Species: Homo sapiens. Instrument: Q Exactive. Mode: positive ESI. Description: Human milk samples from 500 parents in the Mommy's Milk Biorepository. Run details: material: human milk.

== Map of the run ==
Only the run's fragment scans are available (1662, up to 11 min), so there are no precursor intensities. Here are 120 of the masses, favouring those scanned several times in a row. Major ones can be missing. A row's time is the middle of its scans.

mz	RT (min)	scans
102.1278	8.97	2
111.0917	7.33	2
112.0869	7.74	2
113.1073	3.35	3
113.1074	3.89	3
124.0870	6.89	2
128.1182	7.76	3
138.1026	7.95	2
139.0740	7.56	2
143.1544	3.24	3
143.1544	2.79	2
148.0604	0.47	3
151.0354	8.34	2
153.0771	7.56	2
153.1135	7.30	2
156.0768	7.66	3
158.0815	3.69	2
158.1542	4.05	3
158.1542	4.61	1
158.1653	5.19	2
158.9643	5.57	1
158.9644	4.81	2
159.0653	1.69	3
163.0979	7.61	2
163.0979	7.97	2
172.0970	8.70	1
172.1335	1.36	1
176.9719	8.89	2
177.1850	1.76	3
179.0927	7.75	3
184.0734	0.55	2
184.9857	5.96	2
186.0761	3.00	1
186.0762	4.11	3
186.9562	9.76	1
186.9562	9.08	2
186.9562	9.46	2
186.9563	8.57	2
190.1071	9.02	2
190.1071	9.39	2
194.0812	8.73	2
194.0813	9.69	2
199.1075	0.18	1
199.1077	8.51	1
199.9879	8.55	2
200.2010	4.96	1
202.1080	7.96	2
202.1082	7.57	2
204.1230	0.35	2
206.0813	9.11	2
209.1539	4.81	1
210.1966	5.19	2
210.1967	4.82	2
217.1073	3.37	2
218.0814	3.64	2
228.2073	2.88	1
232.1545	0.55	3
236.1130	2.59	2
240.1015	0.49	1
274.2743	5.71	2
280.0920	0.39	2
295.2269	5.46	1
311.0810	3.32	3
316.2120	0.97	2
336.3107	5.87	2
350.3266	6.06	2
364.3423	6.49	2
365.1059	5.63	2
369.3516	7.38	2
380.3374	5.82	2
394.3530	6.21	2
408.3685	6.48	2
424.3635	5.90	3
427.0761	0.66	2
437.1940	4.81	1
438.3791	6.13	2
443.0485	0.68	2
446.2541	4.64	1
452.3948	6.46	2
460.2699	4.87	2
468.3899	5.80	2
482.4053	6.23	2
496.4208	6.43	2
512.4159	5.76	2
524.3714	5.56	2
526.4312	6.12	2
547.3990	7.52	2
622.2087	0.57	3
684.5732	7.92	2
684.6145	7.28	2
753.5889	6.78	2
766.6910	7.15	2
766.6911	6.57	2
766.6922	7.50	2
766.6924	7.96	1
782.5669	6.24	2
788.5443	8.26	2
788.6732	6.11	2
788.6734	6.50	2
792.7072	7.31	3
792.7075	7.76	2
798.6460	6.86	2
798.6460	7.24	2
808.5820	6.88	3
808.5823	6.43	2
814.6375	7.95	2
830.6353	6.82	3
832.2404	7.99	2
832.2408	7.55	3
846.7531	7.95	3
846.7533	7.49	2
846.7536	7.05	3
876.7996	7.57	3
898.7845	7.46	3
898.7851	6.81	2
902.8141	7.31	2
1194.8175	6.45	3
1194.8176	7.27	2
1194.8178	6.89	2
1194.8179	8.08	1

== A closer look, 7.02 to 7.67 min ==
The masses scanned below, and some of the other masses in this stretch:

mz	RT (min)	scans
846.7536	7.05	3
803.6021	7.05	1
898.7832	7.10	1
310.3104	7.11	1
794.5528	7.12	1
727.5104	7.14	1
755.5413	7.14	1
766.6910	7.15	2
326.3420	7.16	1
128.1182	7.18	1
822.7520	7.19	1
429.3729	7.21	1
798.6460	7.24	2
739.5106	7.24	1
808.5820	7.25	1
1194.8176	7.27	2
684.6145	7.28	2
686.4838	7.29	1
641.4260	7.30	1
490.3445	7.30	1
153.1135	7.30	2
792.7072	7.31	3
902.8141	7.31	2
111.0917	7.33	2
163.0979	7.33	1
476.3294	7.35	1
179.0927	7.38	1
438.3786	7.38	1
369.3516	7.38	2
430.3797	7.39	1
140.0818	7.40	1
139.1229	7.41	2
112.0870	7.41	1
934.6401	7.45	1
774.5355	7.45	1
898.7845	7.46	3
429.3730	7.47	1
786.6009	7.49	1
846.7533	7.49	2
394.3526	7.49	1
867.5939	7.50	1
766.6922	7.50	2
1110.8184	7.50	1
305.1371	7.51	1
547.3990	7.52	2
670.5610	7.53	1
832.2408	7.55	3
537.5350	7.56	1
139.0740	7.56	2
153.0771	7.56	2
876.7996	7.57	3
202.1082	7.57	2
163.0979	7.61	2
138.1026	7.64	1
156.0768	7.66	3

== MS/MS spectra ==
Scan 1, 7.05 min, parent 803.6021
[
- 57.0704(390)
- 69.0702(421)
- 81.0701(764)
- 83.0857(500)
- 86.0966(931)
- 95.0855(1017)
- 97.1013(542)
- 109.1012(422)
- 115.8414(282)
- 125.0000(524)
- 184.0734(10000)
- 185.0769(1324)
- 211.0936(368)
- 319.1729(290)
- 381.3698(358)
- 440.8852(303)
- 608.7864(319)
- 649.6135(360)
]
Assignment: Small ions: 97.1013 C7H13+, 95.0855 C7H11+, 86.0966 C5H12N+, 83.0857 C6H11+, 81.0701 C6H9+.

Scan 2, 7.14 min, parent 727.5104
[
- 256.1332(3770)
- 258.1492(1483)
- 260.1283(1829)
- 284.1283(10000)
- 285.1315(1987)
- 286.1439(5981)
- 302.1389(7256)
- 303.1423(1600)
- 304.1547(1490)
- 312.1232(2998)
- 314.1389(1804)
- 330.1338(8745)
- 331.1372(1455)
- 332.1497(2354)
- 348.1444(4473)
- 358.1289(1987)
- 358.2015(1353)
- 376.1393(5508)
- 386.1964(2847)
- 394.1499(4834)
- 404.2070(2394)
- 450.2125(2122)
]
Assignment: Formula candidates: C39H71N2O10+ 0.53. Assuming C39H71N2O10+: peaks explained: 394.1499 C19H24NO8+, 386.1964 C22H28NO5+, 376.1393 C19H22NO7+, 358.2015 C21H28NO4+, 358.1289 C19H20NO6+, 348.1444 C18H22NO6+, 332.1497 C18H22NO5+, 330.1338 C18H20NO5+, 314.1389 C18H20NO4+, 312.1232 C18H18NO4+, 304.1547 C17H22NO4+, 302.1389 C17H20NO4+, 286.1439 C17H20NO3+, 284.1283 C17H18NO3+, 260.1283 C15H18NO3+, 258.1492 C16H20NO2+, 256.1332 C16H18NO2+.

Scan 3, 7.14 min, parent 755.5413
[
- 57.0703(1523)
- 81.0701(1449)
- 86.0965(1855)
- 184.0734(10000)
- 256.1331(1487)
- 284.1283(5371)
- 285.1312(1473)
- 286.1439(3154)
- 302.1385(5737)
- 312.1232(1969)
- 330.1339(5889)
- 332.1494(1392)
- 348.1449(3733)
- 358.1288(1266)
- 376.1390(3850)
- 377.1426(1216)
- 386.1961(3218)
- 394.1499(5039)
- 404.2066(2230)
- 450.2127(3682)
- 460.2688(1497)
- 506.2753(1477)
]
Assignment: Small ions: 86.0965 C5H12N+, 81.0701 C6H9+, 57.0703 C4H9+.

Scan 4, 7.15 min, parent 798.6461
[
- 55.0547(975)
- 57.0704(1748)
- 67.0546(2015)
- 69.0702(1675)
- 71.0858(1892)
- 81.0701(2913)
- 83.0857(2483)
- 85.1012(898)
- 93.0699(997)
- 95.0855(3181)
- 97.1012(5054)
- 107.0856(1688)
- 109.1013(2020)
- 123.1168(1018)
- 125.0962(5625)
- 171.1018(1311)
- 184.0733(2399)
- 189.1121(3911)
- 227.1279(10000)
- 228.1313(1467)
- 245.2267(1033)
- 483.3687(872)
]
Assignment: C46H88NO9+; most likely C46H84O9 as [M+NH4]+. No structure assigned.
Peak assignments:
483.3687: C28H51O6+
245.2267: C18H29+
227.1279: C12H19O4+
189.1121: C9H17O4+
171.1018: C9H15O3+
125.0962: C8H13O+
123.1168: C9H15+
109.1013: C8H13+
107.0856: C8H11+
97.1012: C7H13+
95.0855: C7H11+
93.0699: C7H9+
85.1012: C6H13+
83.0857: C6H11+
81.0701: C6H9+
71.0858: C5H11+
69.0702: C5H9+
67.0546: C5H7+
57.0704: C4H9+
55.0547: C4H7+

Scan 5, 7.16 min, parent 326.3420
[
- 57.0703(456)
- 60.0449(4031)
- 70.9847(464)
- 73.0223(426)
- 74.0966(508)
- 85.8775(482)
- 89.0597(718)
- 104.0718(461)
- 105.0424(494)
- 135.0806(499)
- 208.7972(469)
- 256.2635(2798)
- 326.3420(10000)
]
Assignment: Likely amylamine-C16:0, CCCCCCCCCCCCCCCC(=O)NCCCCC or a close isomer (C21H43NO, [M+H]+).
Peak assignments:
326.3420: C21H44NO+ precursor
256.2635: C16H34NO+ (loss of C5H10)
74.0966: C4H12N+
60.0449: C2H6NO+
57.0703: C4H9+

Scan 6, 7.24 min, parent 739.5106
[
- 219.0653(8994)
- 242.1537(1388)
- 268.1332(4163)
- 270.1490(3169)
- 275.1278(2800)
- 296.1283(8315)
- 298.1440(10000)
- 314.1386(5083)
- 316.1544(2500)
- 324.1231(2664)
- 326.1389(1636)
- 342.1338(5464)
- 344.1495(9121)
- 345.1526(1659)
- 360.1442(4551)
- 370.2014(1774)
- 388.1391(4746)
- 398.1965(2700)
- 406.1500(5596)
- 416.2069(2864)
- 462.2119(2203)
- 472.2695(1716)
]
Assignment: No confident match or formula.

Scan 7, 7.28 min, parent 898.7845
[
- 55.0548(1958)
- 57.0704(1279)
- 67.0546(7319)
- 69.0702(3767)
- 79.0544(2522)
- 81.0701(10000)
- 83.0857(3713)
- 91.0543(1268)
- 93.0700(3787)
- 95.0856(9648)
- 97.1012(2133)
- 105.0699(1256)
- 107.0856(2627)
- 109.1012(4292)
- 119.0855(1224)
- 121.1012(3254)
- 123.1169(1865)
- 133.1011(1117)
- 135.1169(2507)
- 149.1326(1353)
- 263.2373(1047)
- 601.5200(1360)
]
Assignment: Best ion formula, uncertain: C57H104NO6+.
Peak assignments:
601.5200: C39H69O4+
263.2373: C18H31O+
149.1326: C11H17+
135.1169: C10H15+
133.1011: C10H13+
123.1169: C9H15+
121.1012: C9H13+
119.0855: C9H11+
109.1012: C8H13+
107.0856: C8H11+
105.0699: C8H9+
97.1012: C7H13+
95.0856: C7H11+
93.0700: C7H9+
91.0543: C7H7+
83.0857: C6H11+
81.0701: C6H9+
79.0544: C6H7+
69.0702: C5H9+
67.0546: C5H7+
57.0704: C4H9+
55.0548: C4H7+

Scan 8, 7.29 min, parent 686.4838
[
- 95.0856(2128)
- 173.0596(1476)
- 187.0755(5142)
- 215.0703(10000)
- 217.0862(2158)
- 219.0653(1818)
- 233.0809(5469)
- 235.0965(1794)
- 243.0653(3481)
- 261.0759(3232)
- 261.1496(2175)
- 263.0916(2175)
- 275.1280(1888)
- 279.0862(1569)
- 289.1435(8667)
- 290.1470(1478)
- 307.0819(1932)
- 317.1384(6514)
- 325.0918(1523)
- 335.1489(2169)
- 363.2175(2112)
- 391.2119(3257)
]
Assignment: Best ion formula, uncertain: C37H68NO10+. A better scan would help confirm this.
Peak assignments:
363.2175: C21H31O5+
335.1489: C18H23O6+
325.0918: C15H17O8+
317.1384: C18H21O5+
307.0819: C15H15O7+
289.1435: C17H21O4+
279.0862: C14H15O6+
275.1280: C16H19O4+
263.0916: C14H15O5+
261.1496: C16H21O3+
261.0759: C14H13O5+
243.0653: C14H11O4+
235.0965: C13H15O4+
233.0809: C13H13O4+
219.0653: C12H11O4+
217.0862: C13H13O3+
215.0703: C13H11O3+
187.0755: C12H11O2+
173.0596: C11H9O2+
95.0856: C7H11+

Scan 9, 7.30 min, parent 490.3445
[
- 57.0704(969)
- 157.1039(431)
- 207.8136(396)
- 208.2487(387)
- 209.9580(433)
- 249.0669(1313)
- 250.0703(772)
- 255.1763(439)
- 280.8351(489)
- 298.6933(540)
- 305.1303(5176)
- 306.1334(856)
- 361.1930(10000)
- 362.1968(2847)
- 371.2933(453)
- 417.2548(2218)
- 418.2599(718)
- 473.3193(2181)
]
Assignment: Best ion formula, uncertain: C29H49NO3P+. Likely class: Benzene and substituted derivatives. A better scan would help confirm this.
Ranked candidates for C29H45O3P [M+NH4]+:
bis(2,4-ditert-butylphenyl) methyl phosphite, COP(Oc1ccc(C(C)(C)C)cc1C(C)(C)C)Oc1ccc(C(C)(C)C)cc1C(C)(C)C: 29%
CC(C)(C)c1ccc(OP(C)(=O)Oc2ccc(C(C)(C)C)cc2C(C)(C)C)c(C(C)(C)C)c1: 8%
not listed: 63%
Peak assignments:
473.3193: C29H46O3P+ (loss of NH3)
417.2548: C25H38O3P+ (loss of C4H11N)
361.1930: C21H30O3P+
305.1303: C17H22O3P+
249.0669: C13H14O3P+
57.0704: C4H9+

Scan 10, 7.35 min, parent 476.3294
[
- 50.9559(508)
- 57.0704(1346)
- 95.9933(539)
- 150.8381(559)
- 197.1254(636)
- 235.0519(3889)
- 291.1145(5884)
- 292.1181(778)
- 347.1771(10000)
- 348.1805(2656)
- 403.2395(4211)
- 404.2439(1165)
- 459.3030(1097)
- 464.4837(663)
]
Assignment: [M+NH4]+ of C28H43O3P; best candidate, uncertain: bis(2,4-ditert-butylphenyl) hydrogen phosphite, CC(C)(C)c1ccc(OP(O)Oc2ccc(C(C)(C)C)cc2C(C)(C)C)c(C(C)(C)C)c1.
Ranked candidates for C28H43O3P [M+NH4]+:
bis(2,4-ditert-butylphenyl) hydrogen phosphite, CC(C)(C)c1ccc(OP(O)Oc2ccc(C(C)(C)C)cc2C(C)(C)C)c(C(C)(C)C)c1: 58%
not listed: 42%
Peak assignments:
459.3030: C28H44O3P+ (loss of NH3)
403.2395: C24H36O3P+ (loss of C4H11N)
347.1771: C20H28O3P+
291.1145: C16H20O3P+
235.0519: C12H12O3P+
57.0704: C4H9+

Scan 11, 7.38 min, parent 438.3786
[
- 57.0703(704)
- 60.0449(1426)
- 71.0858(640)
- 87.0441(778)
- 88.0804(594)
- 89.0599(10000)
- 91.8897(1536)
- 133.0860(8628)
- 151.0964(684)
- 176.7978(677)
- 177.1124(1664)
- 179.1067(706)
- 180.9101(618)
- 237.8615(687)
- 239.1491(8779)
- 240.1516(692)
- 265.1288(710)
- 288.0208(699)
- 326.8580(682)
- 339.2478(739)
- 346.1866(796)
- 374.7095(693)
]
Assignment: C23H52NO6+; most likely C23H48O6 as [M+NH4]+. No structure assigned. Likely class: Organooxygen compounds.
Ranked candidates for C23H48O6 [M+NH4]+:
2-[2-[2-[2-(2-tridecoxyethoxy)ethoxy]ethoxy]ethoxy]ethanol, CCCCCCCCCCCCCOCCOCCOCCOCCOCCO: 13%
CCCCCCCCCCCC(C)OCCOCCOCCOCCOCCO (in silico): 8%
CCCCCCCC(CCCCC)OCCOCCOCCOCCOCCO: 3%
not listed: 76%
Peak assignments:
239.1491: C10H23O6+
179.1067: C11H15O2+
151.0964: C6H15O4+
87.0441: C4H7O2+
71.0858: C5H11+
57.0703: C4H9+

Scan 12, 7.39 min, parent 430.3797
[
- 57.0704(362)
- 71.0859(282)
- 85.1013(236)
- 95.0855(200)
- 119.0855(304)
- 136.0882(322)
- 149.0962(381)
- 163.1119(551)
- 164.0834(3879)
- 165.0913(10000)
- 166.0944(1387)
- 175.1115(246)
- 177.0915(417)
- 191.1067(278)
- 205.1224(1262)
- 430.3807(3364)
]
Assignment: Small ions: 165.0913 C10H13O2+, 163.1119 C11H15O+. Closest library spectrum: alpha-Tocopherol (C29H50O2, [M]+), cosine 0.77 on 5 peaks; too weak to name it.

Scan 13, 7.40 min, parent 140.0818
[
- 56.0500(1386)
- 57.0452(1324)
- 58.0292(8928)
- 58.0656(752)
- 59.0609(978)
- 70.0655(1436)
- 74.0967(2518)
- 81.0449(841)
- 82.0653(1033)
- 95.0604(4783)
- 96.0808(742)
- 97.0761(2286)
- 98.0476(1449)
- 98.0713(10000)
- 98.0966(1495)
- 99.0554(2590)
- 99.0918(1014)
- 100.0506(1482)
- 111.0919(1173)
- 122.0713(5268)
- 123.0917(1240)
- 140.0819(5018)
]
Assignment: C6H10N3O+; most likely C6H9N3O as [M+H]+. No structure assigned.
Peak assignments:
140.0819: C6H10N3O+ precursor
122.0713: C6H8N3+ (loss of H2O)
100.0506: C3H6N3O+ (loss of C3H4)
99.0554: C4H7N2O+ (loss of C2H3N)
98.0713: C4H8N3+ (loss of C2H2O)
97.0761: C5H9N2+ (loss of HNCO)
95.0604: C5H7N2+ (loss of CH3NO)
82.0653: C5H8N+ (loss of CH2N2O)
81.0449: C4H5N2+ (loss of C2H5NO)
70.0655: C4H8N+ (loss of C2H2N2O)
59.0609: C2H7N2+ (loss of C4H3NO)
58.0656: C3H8N+ (loss of C3H2N2O)
58.0292: C2H4NO+ (loss of C4H6N2)
57.0452: C2H5N2+ (loss of C4H5NO)
56.0500: C3H6N+ (loss of C3H4N2O)

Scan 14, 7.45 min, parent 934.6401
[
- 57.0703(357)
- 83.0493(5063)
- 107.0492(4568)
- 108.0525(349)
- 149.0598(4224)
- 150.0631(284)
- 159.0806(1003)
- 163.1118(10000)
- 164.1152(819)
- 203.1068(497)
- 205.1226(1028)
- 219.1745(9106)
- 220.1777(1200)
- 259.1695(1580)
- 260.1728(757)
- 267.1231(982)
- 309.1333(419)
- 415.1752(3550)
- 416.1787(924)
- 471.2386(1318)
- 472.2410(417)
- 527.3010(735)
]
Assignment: [M+NH4]+ of C56H84O10; best candidate, uncertain: CC(C)(C)c1cc(CCC(=O)OCC(CO)(COC(=O)CCc2cc(C(C)(C)C)c(O)c(C(C)(C)C)c2)COC(=O)CCc2cc(C(C)(C)C)c(O)c(C(C)(C)C)c2)cc(C(C)(C)C)c1O. Likely class: Benzene and substituted derivatives.
Ranked candidates for C56H84O10 [M+NH4]+:
CC(C)(C)c1cc(CCC(=O)OCC(CO)(COC(=O)CCc2cc(C(C)(C)C)c(O)c(C(C)(C)C)c2)COC(=O)CCc2cc(C(C)(C)C)c(O)c(C(C)(C)C)c2)cc(C(C)(C)C)c1O: 68%
not listed: 32%
Peak assignments:
527.3010: C31H43O7+
471.2386: C27H35O7+
415.1752: C23H27O7+
309.1333: C16H21O6+
267.1231: C14H19O5+
259.1695: C17H23O2+
219.1745: C15H23O+
205.1226: C13H17O2+
203.1068: C13H15O2+
163.1118: C11H15O+
159.0806: C11H11O+
149.0598: C9H9O2+
107.0492: C7H7O+
83.0493: C5H7O+

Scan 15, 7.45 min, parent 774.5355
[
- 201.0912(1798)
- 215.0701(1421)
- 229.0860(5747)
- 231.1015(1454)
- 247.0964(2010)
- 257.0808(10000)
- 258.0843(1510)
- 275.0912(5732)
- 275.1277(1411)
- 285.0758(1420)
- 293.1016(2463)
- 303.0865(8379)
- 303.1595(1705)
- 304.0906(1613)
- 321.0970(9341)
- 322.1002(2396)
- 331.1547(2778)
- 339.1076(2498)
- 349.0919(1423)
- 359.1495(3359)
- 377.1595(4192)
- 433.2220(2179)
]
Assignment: No confident match or formula.

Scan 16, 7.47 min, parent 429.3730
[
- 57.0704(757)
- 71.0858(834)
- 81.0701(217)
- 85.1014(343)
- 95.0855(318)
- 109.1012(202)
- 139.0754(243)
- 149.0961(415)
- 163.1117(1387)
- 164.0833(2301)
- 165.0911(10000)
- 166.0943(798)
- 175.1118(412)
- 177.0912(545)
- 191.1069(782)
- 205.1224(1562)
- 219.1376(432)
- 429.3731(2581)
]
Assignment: The ion is C29H49O2+. Likely class: Prenol lipids.
Ranked candidates for C29H48O2 [M+H]+:
Cc1c(C)c2c(c(C)c1O)CCC(C)(C=CCC(C)CCCC(C)CCCC(C)C)O2: 26%
not listed: 74%
Peak assignments:
429.3731: C29H49O2+ precursor
219.1376: C14H19O2+
205.1224: C13H17O2+
191.1069: C12H15O2+
177.0912: C11H13O2+
175.1118: C12H15O+
165.0911: C10H13O2+
164.0833: C10H12O2+•
163.1117: C11H15O+
149.0961: C10H13O+
71.0858: C5H11+
57.0704: C4H9+

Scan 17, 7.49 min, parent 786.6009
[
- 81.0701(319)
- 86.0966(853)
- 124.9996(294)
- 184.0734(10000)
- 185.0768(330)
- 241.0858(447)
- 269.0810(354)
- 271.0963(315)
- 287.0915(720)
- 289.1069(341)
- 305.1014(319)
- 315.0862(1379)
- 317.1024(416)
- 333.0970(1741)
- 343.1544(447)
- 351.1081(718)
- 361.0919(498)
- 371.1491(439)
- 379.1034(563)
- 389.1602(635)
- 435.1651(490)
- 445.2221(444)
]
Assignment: PC 36:2, C44H84NO8P, [M+H]+; phosphatidylcholine by its class-specific fragments. Only the total of carbons and double bonds is known.
Peak assignments:
343.1544: C20H23O5+
287.0915: C16H15O5+
241.0858: C15H13O3+
184.0734: C5H15NO4P+
86.0966: C5H12N+

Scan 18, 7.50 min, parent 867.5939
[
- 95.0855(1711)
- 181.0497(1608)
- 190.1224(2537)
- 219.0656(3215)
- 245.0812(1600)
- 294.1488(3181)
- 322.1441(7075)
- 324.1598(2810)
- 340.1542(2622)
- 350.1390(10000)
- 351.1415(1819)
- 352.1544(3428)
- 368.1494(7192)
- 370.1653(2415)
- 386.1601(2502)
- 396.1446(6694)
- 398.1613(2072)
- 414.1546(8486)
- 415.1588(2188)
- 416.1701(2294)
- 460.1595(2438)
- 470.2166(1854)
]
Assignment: Small ions: 95.0855 C7H11+.

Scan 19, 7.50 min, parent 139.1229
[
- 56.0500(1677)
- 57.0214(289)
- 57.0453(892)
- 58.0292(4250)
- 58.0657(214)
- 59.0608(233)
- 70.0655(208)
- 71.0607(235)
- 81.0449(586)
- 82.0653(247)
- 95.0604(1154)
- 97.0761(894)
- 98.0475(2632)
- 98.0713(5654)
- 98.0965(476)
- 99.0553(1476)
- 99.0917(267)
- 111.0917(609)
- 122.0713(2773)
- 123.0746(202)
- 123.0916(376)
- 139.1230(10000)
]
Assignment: Best ion formula, uncertain: C8H15N2+. This spectrum alone may not be enough to confirm it. Some main peaks are unassigned, so the spectrum may be mixed.

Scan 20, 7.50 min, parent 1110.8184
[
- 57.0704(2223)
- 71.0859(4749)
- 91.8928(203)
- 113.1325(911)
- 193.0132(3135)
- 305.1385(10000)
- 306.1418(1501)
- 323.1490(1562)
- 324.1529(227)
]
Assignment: Tentatively tris(2-methylheptyl) benzene-1,2,4-tricarboxylate, CCCCCC(C)COC(=O)c1ccc(C(=O)OCC(C)CCCCC)c(C(=O)OCC(C)CCCCC)c1 or a related isomer (C33H54O6, [2M+NH4]+). Likely class: Benzene and substituted derivatives. This ion alone may not settle the call.
Peak assignments:
323.1490: C17H23O6+
305.1385: C17H21O5+
193.0132: C9H5O5+
113.1325: C8H17+
71.0859: C5H11+
57.0704: C4H9+

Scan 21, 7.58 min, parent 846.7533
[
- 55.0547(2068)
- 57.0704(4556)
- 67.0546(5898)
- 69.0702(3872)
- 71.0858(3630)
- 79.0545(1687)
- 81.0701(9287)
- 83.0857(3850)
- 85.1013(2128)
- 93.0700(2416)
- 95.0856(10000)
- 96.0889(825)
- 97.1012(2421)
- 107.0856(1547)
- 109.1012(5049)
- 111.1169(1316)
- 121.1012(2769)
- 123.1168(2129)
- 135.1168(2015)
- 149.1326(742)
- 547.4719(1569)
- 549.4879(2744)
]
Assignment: [M+NH4]+ of TG 50:3, C53H96O6 (rule-based lipid annotation). Only the total of carbons and double bonds is known.
Peak assignments:
549.4879: C35H65O4+
547.4719: C35H63O4+
149.1326: C11H17+
135.1168: C10H15+
123.1168: C9H15+
121.1012: C9H13+
111.1169: C8H15+
109.1012: C8H13+
107.0856: C8H11+
97.1012: C7H13+
95.0856: C7H11+
93.0700: C7H9+
85.1013: C6H13+
83.0857: C6H11+
81.0701: C6H9+
79.0545: C6H7+
71.0858: C5H11+
69.0702: C5H9+
67.0546: C5H7+
57.0704: C4H9+
55.0547: C4H7+

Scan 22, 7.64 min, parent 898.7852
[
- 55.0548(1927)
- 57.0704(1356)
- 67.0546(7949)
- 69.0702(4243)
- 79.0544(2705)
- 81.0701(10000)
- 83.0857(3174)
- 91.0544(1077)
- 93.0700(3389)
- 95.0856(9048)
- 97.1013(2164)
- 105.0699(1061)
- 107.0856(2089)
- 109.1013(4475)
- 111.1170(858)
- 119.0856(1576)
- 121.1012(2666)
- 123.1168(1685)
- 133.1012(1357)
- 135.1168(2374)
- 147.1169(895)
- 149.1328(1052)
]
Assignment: Best ion formula, uncertain: C57H104NO6+.
Peak assignments:
149.1328: C11H17+
147.1169: C11H15+
135.1168: C10H15+
133.1012: C10H13+
123.1168: C9H15+
121.1012: C9H13+
119.0856: C9H11+
111.1170: C8H15+
109.1013: C8H13+
107.0856: C8H11+
105.0699: C8H9+
97.1013: C7H13+
95.0856: C7H11+
93.0700: C7H9+
91.0544: C7H7+
83.0857: C6H11+
81.0701: C6H9+
79.0544: C6H7+
69.0702: C5H9+
67.0546: C5H7+
57.0704: C4H9+
55.0548: C4H7+

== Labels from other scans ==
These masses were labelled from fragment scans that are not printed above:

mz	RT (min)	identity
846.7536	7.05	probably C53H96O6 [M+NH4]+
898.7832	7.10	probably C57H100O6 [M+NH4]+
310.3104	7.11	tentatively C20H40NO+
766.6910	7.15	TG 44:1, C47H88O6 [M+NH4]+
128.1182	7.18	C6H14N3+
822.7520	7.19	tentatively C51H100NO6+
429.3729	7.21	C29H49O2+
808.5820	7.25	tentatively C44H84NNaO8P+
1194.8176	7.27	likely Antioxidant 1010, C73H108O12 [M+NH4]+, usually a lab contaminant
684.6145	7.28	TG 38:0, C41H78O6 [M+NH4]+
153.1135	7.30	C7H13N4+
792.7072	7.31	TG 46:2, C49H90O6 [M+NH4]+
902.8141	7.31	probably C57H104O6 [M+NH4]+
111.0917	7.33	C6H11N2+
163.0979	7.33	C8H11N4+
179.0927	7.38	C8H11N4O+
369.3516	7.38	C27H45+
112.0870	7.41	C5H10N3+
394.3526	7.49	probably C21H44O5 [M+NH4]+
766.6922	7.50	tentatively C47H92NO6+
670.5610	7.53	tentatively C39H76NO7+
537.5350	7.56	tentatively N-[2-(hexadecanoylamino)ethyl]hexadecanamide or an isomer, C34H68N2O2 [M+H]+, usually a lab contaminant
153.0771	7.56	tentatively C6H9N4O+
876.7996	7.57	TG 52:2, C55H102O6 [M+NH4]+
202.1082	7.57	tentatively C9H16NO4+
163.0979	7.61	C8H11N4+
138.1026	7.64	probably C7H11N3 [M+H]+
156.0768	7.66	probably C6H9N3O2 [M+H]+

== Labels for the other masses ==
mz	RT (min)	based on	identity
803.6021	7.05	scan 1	not assigned
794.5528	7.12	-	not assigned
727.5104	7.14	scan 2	not assigned
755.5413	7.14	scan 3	not assigned
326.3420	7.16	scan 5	likely amylamine-C16:0 or an isomer, C21H43NO [M+H]+, usually a lab contaminant
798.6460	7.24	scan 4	probably C46H84O9 [M+NH4]+
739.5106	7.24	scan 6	not assigned
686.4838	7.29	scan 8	tentatively C37H68NO10+
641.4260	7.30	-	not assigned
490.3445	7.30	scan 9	tentatively C29H49NO3P+
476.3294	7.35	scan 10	tentatively bis(2,4-ditert-butylphenyl) hydrogen phosphite, C28H43O3P [M+NH4]+, usually a lab contaminant
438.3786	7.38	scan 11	probably C23H48O6 [M+NH4]+
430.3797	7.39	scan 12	not assigned
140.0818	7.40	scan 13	probably C6H9N3O [M+H]+
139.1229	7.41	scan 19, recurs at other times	tentatively C8H15N2+ (the spectrum may be mixed) (perhaps background, or a peak's tail)
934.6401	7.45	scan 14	tentatively CC(C)(C)c1cc(CCC(=O)OCC(CO)(COC(=O)CCc2cc(C(C)(C)C)c(O)c(C(C)(C)C)c2)COC(=O)CCc2cc(C(C)(C)C)c(O)c(C(C)(C)C)c2)cc(C(C)(C)C)c1O, C56H84O10 [M+NH4]+, usually a lab contaminant
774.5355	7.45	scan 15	not assigned
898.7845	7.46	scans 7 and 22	tentatively C57H104NO6+
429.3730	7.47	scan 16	C29H49O2+
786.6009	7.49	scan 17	PC 36:2, C44H84NO8P [M+H]+
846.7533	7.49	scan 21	TG 50:3, C53H96O6 [M+NH4]+
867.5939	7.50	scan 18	not assigned
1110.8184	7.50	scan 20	tentatively tris(2-methylheptyl) benzene-1,2,4-tricarboxylate or an isomer, C33H54O6 [2M+NH4]+, usually a lab contaminant
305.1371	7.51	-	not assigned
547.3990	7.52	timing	probably [M+H]+ of the molecule that gives 1110.8184 (C33H54O6), usually a lab contaminant
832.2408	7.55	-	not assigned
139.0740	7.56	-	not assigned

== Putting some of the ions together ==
- At 7.50 min, 2 masses probably come from one molecule, tentatively tris(2-methylheptyl) benzene-1,2,4-tricarboxylate or an isomer (C33H54O6), usually a lab contaminant: 1110.8184 [2M+NH4]+ and 547.3990 [M+H]+.